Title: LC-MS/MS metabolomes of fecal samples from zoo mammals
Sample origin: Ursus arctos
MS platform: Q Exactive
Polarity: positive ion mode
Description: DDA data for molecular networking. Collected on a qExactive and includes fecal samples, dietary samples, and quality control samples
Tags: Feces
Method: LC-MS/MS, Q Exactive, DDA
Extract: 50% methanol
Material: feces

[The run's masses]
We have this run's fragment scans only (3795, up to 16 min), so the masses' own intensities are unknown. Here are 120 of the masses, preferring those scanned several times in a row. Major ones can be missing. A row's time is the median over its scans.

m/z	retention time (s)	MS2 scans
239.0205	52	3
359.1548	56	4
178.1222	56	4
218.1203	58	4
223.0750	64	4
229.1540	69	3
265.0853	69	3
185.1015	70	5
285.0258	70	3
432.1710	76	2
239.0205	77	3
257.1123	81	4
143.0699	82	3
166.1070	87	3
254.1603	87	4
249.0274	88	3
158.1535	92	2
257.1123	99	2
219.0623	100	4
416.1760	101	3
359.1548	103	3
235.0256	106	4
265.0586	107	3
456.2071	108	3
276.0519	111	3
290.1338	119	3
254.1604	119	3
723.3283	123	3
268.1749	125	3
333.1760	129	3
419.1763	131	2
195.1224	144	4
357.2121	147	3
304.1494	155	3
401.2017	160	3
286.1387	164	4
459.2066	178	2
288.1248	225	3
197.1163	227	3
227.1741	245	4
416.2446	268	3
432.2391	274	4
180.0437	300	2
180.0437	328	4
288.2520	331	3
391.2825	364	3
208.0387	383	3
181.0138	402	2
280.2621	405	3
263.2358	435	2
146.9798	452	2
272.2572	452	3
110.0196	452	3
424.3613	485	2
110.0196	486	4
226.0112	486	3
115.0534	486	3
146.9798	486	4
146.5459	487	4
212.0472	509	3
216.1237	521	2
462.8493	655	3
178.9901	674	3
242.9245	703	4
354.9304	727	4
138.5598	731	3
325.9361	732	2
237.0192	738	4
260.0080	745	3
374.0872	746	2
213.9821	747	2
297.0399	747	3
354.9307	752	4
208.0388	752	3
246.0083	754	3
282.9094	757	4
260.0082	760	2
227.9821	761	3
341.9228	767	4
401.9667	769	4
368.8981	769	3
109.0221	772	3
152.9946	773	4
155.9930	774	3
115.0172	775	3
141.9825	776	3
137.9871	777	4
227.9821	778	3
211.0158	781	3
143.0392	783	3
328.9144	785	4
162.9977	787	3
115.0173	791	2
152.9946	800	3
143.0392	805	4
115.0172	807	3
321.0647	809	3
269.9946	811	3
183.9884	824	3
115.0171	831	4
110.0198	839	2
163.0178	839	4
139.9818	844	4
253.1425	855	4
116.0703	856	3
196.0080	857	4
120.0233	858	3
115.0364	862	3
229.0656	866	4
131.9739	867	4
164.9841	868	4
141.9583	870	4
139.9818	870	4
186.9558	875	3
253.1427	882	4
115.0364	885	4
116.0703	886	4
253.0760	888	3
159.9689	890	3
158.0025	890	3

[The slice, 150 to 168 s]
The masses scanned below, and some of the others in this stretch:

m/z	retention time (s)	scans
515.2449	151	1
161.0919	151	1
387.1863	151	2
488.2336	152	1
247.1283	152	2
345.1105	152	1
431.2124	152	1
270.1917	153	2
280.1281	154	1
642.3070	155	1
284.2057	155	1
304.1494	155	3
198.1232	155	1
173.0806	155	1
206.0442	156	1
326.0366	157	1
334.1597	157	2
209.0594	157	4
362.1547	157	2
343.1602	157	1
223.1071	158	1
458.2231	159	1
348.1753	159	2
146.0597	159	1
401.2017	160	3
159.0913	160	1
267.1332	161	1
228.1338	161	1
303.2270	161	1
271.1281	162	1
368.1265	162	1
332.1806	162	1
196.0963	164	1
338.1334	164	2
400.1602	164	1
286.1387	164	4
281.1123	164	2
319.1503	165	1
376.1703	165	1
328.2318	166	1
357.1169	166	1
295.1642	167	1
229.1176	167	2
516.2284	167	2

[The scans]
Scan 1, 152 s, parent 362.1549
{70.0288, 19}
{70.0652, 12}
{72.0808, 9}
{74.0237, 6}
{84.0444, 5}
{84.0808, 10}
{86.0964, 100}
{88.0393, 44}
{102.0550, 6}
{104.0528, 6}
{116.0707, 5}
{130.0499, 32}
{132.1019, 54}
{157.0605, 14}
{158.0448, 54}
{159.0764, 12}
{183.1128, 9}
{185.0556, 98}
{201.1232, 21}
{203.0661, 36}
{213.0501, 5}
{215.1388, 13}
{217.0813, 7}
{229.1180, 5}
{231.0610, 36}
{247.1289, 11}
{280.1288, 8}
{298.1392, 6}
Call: C14H24N3O8+; most likely C14H23N3O8 as [M+H]+. No structure assigned. (p = 0.97).
Annotated peaks:
298.1392 = C13H20N3O5+ (loss of CH2O2 + H2O)
280.1288 = C13H18N3O4+
247.1289 = C10H19N2O5+
231.0610 = C8H11N2O6+
229.1180 = C10H17N2O4+
217.0813 = C8H13N2O5+
215.1388 = C10H19N2O3+
213.0501 = C8H9N2O5+
203.0661 = C7H11N2O5+
201.1232 = C9H17N2O3+
185.0556 = C7H9N2O4+
183.1128 = C9H15N2O2+
159.0764 = C6H11N2O3+
158.0448 = C6H8NO4+
157.0605 = C6H9N2O3+
132.1019 = C6H14NO2+
130.0499 = C5H8NO3+
116.0707 = C5H10NO2+
102.0550 = C4H8NO2+
88.0393 = C3H6NO2+
86.0964 = C5H12N+
84.0808 = C5H10N+
84.0444 = C4H6NO+
74.0237 = C2H4NO2+
72.0808 = C4H10N+
70.0652 = C4H8N+
70.0288 = C3H4NO+
Possible structures for C14H23N3O8 [M+H]+ (probability):
Asp-Asp-Ile, CCC(C)C(NC(=O)C(CC(=O)O)NC(=O)C(N)CC(=O)O)C(=O)O, p=0.13
Asp-Asp-Leu, CC(C)CC(NC(=O)C(CC(=O)O)NC(=O)C(N)CC(=O)O)C(=O)O, p=0.11
other, p=0.76

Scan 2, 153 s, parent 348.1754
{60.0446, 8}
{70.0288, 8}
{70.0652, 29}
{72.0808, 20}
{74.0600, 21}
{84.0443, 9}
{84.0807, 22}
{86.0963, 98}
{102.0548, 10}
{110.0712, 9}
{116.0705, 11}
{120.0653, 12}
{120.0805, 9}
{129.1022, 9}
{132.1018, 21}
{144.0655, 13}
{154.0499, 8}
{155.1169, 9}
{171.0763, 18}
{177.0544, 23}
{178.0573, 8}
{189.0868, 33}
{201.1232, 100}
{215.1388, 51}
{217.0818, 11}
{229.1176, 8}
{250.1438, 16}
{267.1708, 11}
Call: C14H26N3O7+; most likely C14H25N3O7 as [M+H]+. No structure assigned. (p = 0.95).
Annotated peaks:
229.1176 = C10H17N2O4+
217.0818 = C8H13N2O5+
215.1388 = C10H19N2O3+
201.1232 = C9H17N2O3+
189.0868 = C7H13N2O4+
177.0544 = C10H9O3+
171.0763 = C7H11N2O3+
155.1169 = C8H15N2O+
154.0499 = C7H8NO3+
144.0655 = C6H10NO3+
132.1018 = C6H14NO2+
129.1022 = C6H13N2O+
120.0805 = C8H10N+
120.0653 = C4H10NO3+
116.0705 = C5H10NO2+
110.0712 = C5H8N3+
102.0548 = C4H8NO2+
86.0963 = C5H12N+
84.0807 = C5H10N+
84.0443 = C4H6NO+
74.0600 = C3H8NO+
72.0808 = C4H10N+
70.0652 = C4H8N+
70.0288 = C3H4NO+
60.0446 = C2H6NO+

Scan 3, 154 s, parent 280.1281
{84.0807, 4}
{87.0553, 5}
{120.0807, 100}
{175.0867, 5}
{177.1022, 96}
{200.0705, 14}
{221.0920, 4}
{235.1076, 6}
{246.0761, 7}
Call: Ion formula C13H18N3O4+; adduct and structure open. (p = 1.00).
Annotated peaks:
235.1076 = C12H15N2O3+ (loss of CH3NO)
221.0920 = C11H13N2O3+ (loss of C2H5NO)
200.0705 = C12H10NO2+
177.1022 = C10H13N2O+
175.0867 = C10H11N2O+
120.0807 = C8H10N+
87.0553 = C3H7N2O+
84.0807 = C5H10N+

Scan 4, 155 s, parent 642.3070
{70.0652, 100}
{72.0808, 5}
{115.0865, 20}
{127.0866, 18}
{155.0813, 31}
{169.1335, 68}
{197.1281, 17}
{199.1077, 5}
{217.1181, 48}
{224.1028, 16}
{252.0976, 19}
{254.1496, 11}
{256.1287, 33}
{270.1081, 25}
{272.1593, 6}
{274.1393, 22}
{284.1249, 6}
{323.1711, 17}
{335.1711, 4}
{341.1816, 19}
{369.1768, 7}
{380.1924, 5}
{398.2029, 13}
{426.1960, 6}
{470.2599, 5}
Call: C27H44N7O11+; most likely C27H43N7O11 as [M+H]+. No structure assigned. (p = 0.95).
Annotated peaks:
426.1960 = C17H32NO11+
274.1393 = C11H20N3O5+
270.1081 = C11H16N3O5+
256.1287 = C11H18N3O4+
254.1496 = C12H20N3O3+
252.0976 = C11H14N3O4+
224.1028 = C10H14N3O3+
217.1181 = C9H17N2O4+
199.1077 = C9H15N2O3+
197.1281 = C10H17N2O2+
169.1335 = C9H17N2O+
155.0813 = C7H11N2O2+
127.0866 = C6H11N2O+
115.0865 = C5H11N2O+
72.0808 = C4H10N+
70.0652 = C4H8N+
Possible structures for C27H43N7O11 [M+H]+ (probability):
CC(C)C(NC(=O)C1CCCN1C(=O)CNC(=O)C(N)CC(=O)O)C(=O)NCC(=O)N1CCCC1C(=O)NC(C(=O)O)C(C)O (in silico), p=0.17
other, p=0.83

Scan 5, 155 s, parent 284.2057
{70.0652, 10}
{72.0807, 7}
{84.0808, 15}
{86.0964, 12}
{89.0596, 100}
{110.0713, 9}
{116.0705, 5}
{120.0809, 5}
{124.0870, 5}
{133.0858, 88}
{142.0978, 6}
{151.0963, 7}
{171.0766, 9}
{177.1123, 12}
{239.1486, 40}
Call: [M+NH4]+ of C12H26O6; best candidate, uncertain: 3,6,9,12,15-Pentaoxaheptadecan-1-ol, CCOCCOCCOCCOCCOCCO. (p = 0.51).
Annotated peaks:
239.1486 = C10H23O6+ (loss of C2H7N)
151.0963 = C6H15O4+
133.0858 = C6H13O3+
89.0596 = C4H9O2+
Possible structures for C12H26O6 [M+NH4]+ (probability):
3,6,9,12,15-Pentaoxaheptadecan-1-ol, CCOCCOCCOCCOCCOCCO, p=0.51
other, p=0.49

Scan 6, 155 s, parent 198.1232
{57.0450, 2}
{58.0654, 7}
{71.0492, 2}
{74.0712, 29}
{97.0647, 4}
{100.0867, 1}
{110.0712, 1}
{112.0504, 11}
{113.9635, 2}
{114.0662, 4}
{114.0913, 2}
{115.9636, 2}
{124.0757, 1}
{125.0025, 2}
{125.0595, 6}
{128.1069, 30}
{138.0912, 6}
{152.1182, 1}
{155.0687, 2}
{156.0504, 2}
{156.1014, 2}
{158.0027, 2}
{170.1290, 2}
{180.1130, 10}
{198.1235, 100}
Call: Tentative composition C9H16N3O2+. (p = 0.69).
Annotated peaks:
198.1235 = precursor
180.1130 = C9H14N3O+ (loss of H2O)
170.1290 = C8H16N3O+ (loss of CO)
156.1014 = C8H14NO2+ (loss of CH2N2)
152.1182 = C8H14N3+ (loss of CH2O2)
138.0912 = C8H12NO+ (loss of CH4N2O)
128.1069 = C7H14NO+ (loss of C2H2N2O)
125.0595 = C7H9O2+ (loss of C2H7N3)
124.0757 = C7H10NO+ (loss of C2H6N2O)
114.0913 = C6H12NO+ (loss of C3H4N2O)
114.0662 = C4H8N3O+ (loss of C5H8O)
112.0504 = C4H6N3O+ (loss of C5H10O)
110.0712 = C5H8N3+ (loss of C4H8O2)
100.0867 = C4H10N3+ (loss of C5H6O2)
97.0647 = C6H9O+
71.0492 = C4H7O+
58.0654 = C3H8N+
57.0450 = C2H5N2+

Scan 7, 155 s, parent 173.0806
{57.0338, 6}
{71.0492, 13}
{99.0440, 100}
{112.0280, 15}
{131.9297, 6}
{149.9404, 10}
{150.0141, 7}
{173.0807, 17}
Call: Tentative composition C8H13O4+. The call may need more than this one scan. (p = 0.71).
Annotated peaks:
173.0807 = precursor
99.0440 = C5H7O2+ (loss of C3H6O2)
71.0492 = C4H7O+
57.0338 = C3H5O+
Possible structures for C8H14O5 [M+H-H2O]+ (probability):
2,3-dihydroxypropyl 5-oxopentanoate, O=CCCCC(=O)OCC(O)CO, p=0.14
other, p=0.86

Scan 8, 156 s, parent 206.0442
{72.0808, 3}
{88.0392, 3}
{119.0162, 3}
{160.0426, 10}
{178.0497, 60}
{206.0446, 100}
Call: C10H8NO4+; most likely C10H7NO4 as [M+H]+. No structure assigned. This scan alone may not settle the call. (p = 0.92).
Annotated peaks:
206.0446 = precursor
178.0497 = C9H8NO3+ (loss of CO)
Possible structures for C10H7NO4 [M+H]+ (probability):
xanthurenic acid, O=C(O)c1cc(O)c2cccc(O)c2n1, p=0.30
6-hydroxykynurenic acid, O=C(O)c1cc(=O)c2cc(O)ccc2[nH]1, p=0.07
5-hydroxy-1-oxo-2H-isoquinoline-3-carboxylic acid, O=C(O)c1cc2c(O)cccc2c(=O)[nH]1, p=0.04
other, p=0.59

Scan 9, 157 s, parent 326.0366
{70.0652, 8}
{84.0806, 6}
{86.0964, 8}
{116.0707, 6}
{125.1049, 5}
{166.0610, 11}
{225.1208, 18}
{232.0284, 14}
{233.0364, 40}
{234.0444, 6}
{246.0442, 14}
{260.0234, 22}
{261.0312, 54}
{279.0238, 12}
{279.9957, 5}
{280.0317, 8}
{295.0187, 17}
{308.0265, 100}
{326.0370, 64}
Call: [M+H]+ of C11H11N5O3S2, probably Urothion, CSc1c(C(O)CO)sc2nc3nc(N)[nH]c(=O)c3nc12. (p = 0.75). Likely class: Pteridines and derivatives.
Annotated peaks:
326.0370 = precursor
308.0265 = C11H10N5O2S2+ (loss of H2O)
295.0187 = C10H9N5O2S2+•
280.0317 = C10H10N5OS2+ (loss of CH2O2)
279.9957 = C9H6N5O2S2+ (loss of C2H6O)
279.0238 = C10H9N5OS2+•
261.0312 = C10H7N5O2S+•
260.0234 = C10H6N5O2S+
246.0442 = C10H8N5OS+ (loss of CH4O2S)
234.0444 = C9H8N5OS+ (loss of C2H4O2S)
233.0364 = C9H7N5OS+•
232.0284 = C9H6N5OS+ (loss of C2H6O2S)
166.0610 = C7H8N3O2+
70.0652 = C4H8N+
Possible structures for C11H11N5O3S2 [M+H]+ (probability):
Urothion, CSc1c(C(O)CO)sc2nc3nc(N)[nH]c(=O)c3nc12, p=0.75
other, p=0.25

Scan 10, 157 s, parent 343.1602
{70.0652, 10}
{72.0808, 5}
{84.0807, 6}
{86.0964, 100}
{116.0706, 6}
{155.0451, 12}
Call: Tentative composition C14H23N4O6+. Another ion of the same compound would help confirm this. (p = 0.88).
Annotated peaks:
155.0451 = C6H7N2O3+
116.0706 = C5H10NO2+
86.0964 = C5H12N+
84.0807 = C5H10N+
72.0808 = C4H10N+
70.0652 = C4H8N+

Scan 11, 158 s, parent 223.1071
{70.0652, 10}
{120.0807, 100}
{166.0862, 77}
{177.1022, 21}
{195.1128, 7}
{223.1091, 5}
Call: Neutral formula C11H14N2O3 ([M+H]+); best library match Glycyl-L-phenylalanine, SMILES NCC(=O)NC(Cc1ccccc1)C(=O)O.
Annotated peaks:
223.1091 = precursor
177.1022 = C10H13N2O+ (loss of CH2O2)
166.0862 = C9H12NO2+ (*NC(Cc1ccccc1)C(=O)O)
120.0807 = C8H10N+ phenylalanine immonium

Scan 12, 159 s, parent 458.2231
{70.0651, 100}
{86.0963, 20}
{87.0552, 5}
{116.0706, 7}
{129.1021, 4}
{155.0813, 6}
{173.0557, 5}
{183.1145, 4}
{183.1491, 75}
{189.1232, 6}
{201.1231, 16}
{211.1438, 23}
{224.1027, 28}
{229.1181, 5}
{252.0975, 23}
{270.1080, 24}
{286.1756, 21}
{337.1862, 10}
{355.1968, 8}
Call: C19H32N5O8+; most likely C19H31N5O8 as [M+H]+. No structure assigned. (p = 0.97). Likely class: Polypeptides.
Annotated peaks:
355.1968 = C16H27N4O5+
286.1756 = C13H24N3O4+
270.1080 = C11H16N3O5+
252.0975 = C11H14N3O4+
229.1181 = C10H17N2O4+
224.1027 = C10H14N3O3+
211.1438 = C11H19N2O2+
201.1231 = C9H17N2O3+
189.1232 = C8H17N2O3+
183.1491 = C10H19N2O+
173.0557 = C6H9N2O4+
155.0813 = C7H11N2O2+
129.1021 = C6H13N2O+
116.0706 = C5H10NO2+
87.0552 = C3H7N2O+
86.0963 = C5H12N+
70.0651 = C4H8N+

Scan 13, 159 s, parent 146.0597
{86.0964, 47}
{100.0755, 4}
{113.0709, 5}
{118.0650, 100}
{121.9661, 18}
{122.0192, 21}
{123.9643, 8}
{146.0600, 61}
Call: Ion formula C9H8NO+; adduct and structure open. This scan alone may not settle the call. (p = 0.97).
Annotated peaks:
146.0600 = precursor
118.0650 = C8H8N+ (loss of CO)

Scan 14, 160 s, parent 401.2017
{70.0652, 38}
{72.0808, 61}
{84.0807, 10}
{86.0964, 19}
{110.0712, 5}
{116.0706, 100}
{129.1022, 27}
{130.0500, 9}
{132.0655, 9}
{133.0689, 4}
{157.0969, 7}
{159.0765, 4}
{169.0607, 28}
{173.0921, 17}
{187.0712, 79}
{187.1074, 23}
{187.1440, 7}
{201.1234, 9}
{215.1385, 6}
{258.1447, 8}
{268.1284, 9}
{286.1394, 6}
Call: C17H29N4O7+; most likely C17H28N4O7 as [M+H]+. No structure assigned. (p = 0.92).
Annotated peaks:
286.1394 = C12H20N3O5+
268.1284 = C12H18N3O4+
258.1447 = C11H20N3O4+
215.1385 = C10H19N2O3+
201.1234 = C9H17N2O3+
187.1440 = C9H19N2O2+
187.1074 = C8H15N2O3+
187.0712 = C7H11N2O4+
173.0921 = C7H13N2O3+
169.0607 = C7H9N2O3+
159.0765 = C6H11N2O3+
157.0969 = C7H13N2O2+
132.0655 = C5H10NO3+
130.0500 = C5H8NO3+
129.1022 = C6H13N2O+
116.0706 = C5H10NO2+
110.0712 = C5H8N3+
86.0964 = C5H12N+
84.0807 = C5H10N+
72.0808 = C4H10N+
70.0652 = C4H8N+
Possible structures for C17H28N4O7 [M+H]+ (probability):
CC(C)C(NC(=O)CNC(=O)C(N)CCC(=O)O)C(=O)N1CCCC1C(=O)O (in silico), p=0.16
other, p=0.84

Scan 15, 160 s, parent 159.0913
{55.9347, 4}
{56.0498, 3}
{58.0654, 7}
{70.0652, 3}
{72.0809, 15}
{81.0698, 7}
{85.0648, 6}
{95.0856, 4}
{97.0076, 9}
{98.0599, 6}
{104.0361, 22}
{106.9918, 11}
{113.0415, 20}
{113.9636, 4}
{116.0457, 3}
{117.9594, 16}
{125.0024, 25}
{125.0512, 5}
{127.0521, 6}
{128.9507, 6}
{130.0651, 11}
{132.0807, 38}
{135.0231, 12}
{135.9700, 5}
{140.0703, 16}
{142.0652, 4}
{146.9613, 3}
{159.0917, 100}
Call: Tentative composition C10H11N2+.

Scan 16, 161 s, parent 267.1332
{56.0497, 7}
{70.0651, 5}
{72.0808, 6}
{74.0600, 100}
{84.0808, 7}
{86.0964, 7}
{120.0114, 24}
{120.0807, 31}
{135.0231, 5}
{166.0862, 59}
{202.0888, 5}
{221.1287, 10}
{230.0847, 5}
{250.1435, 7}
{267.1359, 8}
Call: Formula C13H18N2O4, ion [M+H]+. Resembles H-Thr-Phe-OH (CC(O)C(N)C(=O)NC(Cc1ccccc1)C(=O)O) but not peak for peak; possibly an isomer.
Annotated peaks:
267.1359 = precursor
221.1287 = C12H17N2O2+ (loss of CH2O2)
166.0862 = C9H12NO2+
120.0807 = C8H10N+
86.0964 = C5H12N+
84.0808 = C5H10N+
74.0600 = C3H8NO+
72.0808 = C4H10N+
70.0651 = C4H8N+
56.0497 = C3H6N+

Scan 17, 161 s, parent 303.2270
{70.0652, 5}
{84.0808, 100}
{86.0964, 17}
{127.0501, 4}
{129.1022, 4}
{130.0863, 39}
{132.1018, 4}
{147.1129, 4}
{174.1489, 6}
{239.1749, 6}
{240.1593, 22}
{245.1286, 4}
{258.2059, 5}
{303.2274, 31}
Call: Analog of Lys-C8:0 (CCCCCCCC(=O)NC(CCCCN)C(=O)O); mass difference +30.0106, +CH2O. Formula C15H30N2O4, [M+H]+. The formula is firmer than the structure.
Annotated peaks:
303.2274 = precursor
258.2059 = C14H28NO3+ (loss of CH3NO)
174.1489 = C9H20NO2+
147.1129 = C6H15N2O2+
130.0863 = C6H12NO2+
129.1022 = C6H13N2O+
86.0964 = C5H12N+
84.0808 = C5H10N+
70.0652 = C4H8N+

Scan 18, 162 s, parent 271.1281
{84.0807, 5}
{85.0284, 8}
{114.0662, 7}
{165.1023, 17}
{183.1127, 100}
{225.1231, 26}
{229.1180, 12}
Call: C12H19N2O5+; most likely C12H18N2O5 as [M+H]+. No structure assigned. (p = 0.82).
Annotated peaks:
229.1180 = C10H17N2O4+ (loss of C2H2O)
225.1231 = C11H17N2O3+ (loss of CH2O2)
183.1127 = C9H15N2O2+ (loss of C3H4O3)
165.1023 = C9H13N2O+
85.0284 = C4H5O2+
84.0807 = C5H10N+

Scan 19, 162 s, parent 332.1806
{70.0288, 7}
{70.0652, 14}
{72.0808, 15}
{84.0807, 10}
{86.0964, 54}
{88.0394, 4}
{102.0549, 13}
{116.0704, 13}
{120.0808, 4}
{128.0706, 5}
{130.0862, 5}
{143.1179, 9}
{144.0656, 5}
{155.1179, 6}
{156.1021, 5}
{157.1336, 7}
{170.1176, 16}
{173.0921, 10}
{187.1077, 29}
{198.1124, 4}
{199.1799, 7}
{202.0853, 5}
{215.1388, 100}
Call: C14H26N3O6+; most likely C14H25N3O6 as [M+H]+. No structure assigned. (p = 0.91).
Annotated peaks:
215.1388 = C10H19N2O3+
202.0853 = C12H12NO2+
199.1799 = C11H23N2O+
198.1124 = C10H16NO3+
187.1077 = C8H15N2O3+
173.0921 = C7H13N2O3+
170.1176 = C9H16NO2+
157.1336 = C8H17N2O+
156.1021 = C8H14NO2+
155.1179 = C8H15N2O+
144.0656 = C6H10NO3+
143.1179 = C7H15N2O+
130.0862 = C6H12NO2+
128.0706 = C6H10NO2+
120.0808 = C8H10N+
116.0704 = C5H10NO2+
102.0549 = C4H8NO2+
88.0394 = C3H6NO2+
86.0964 = C5H12N+
84.0807 = C5H10N+
72.0808 = C4H10N+
70.0652 = C4H8N+
70.0288 = C3H4NO+

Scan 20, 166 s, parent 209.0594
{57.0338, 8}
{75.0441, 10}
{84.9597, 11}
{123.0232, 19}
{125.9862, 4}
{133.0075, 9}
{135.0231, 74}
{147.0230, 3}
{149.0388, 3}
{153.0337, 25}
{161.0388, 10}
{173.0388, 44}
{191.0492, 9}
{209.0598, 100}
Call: Formula candidates: C14H9O2+, score 0.84. Losses from the precursor: H2O to 191.0492, 2 H2O to 173.0388. Small ions: 75.0441 C3H7O2+, 57.0338 C3H5O+.

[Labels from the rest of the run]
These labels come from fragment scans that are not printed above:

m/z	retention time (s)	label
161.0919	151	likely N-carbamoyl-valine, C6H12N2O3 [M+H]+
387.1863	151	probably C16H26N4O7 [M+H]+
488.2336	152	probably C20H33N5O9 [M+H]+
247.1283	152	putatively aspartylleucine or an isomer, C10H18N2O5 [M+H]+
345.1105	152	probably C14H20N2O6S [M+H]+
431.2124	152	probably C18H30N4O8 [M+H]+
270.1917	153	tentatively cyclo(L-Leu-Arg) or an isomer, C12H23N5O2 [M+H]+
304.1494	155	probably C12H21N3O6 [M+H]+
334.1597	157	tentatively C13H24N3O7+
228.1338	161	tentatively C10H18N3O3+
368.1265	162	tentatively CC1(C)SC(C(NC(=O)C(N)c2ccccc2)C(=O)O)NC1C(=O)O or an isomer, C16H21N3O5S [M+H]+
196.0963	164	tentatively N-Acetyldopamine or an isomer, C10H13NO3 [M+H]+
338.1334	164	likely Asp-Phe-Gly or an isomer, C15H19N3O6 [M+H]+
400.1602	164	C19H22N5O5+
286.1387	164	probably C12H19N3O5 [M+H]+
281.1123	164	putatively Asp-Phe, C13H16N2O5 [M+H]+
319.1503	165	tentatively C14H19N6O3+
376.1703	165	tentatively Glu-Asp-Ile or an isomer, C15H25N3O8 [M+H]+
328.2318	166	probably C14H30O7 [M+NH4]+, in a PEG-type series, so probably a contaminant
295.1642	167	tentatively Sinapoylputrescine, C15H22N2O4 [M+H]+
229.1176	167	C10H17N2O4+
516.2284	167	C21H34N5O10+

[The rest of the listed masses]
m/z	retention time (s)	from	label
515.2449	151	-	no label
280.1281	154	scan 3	C13H18N3O4+
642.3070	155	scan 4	probably C27H43N7O11 [M+H]+
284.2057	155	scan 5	tentatively 3,6,9,12,15-Pentaoxaheptadecan-1-ol, C12H26O6 [M+NH4]+, usually a lab contaminant
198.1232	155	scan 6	tentatively C9H16N3O2+
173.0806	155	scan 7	tentatively C8H13O4+
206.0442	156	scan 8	probably C10H7NO4 [M+H]+
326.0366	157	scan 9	likely Urothion, C11H11N5O3S2 [M+H]+
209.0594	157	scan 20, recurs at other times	no label (perhaps background, or a peak's tail)
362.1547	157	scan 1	probably C14H23N3O8 [M+H]+
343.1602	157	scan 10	tentatively C14H23N4O6+
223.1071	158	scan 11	putatively Glycyl-L-phenylalanine, C11H14N2O3 [M+H]+
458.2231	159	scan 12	probably C19H31N5O8 [M+H]+
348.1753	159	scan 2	probably C14H25N3O7 [M+H]+
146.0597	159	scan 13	probably C9H8NO+
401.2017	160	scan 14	probably C17H28N4O7 [M+H]+
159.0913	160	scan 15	tentatively C10H11N2+
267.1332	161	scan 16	tentatively H-Thr-Phe-OH or an isomer, C13H18N2O4 [M+H]+
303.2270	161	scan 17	probably C15H30N2O4 [M+H]+
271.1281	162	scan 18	probably C12H18N2O5 [M+H]+
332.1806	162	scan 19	probably C14H25N3O6 [M+H]+
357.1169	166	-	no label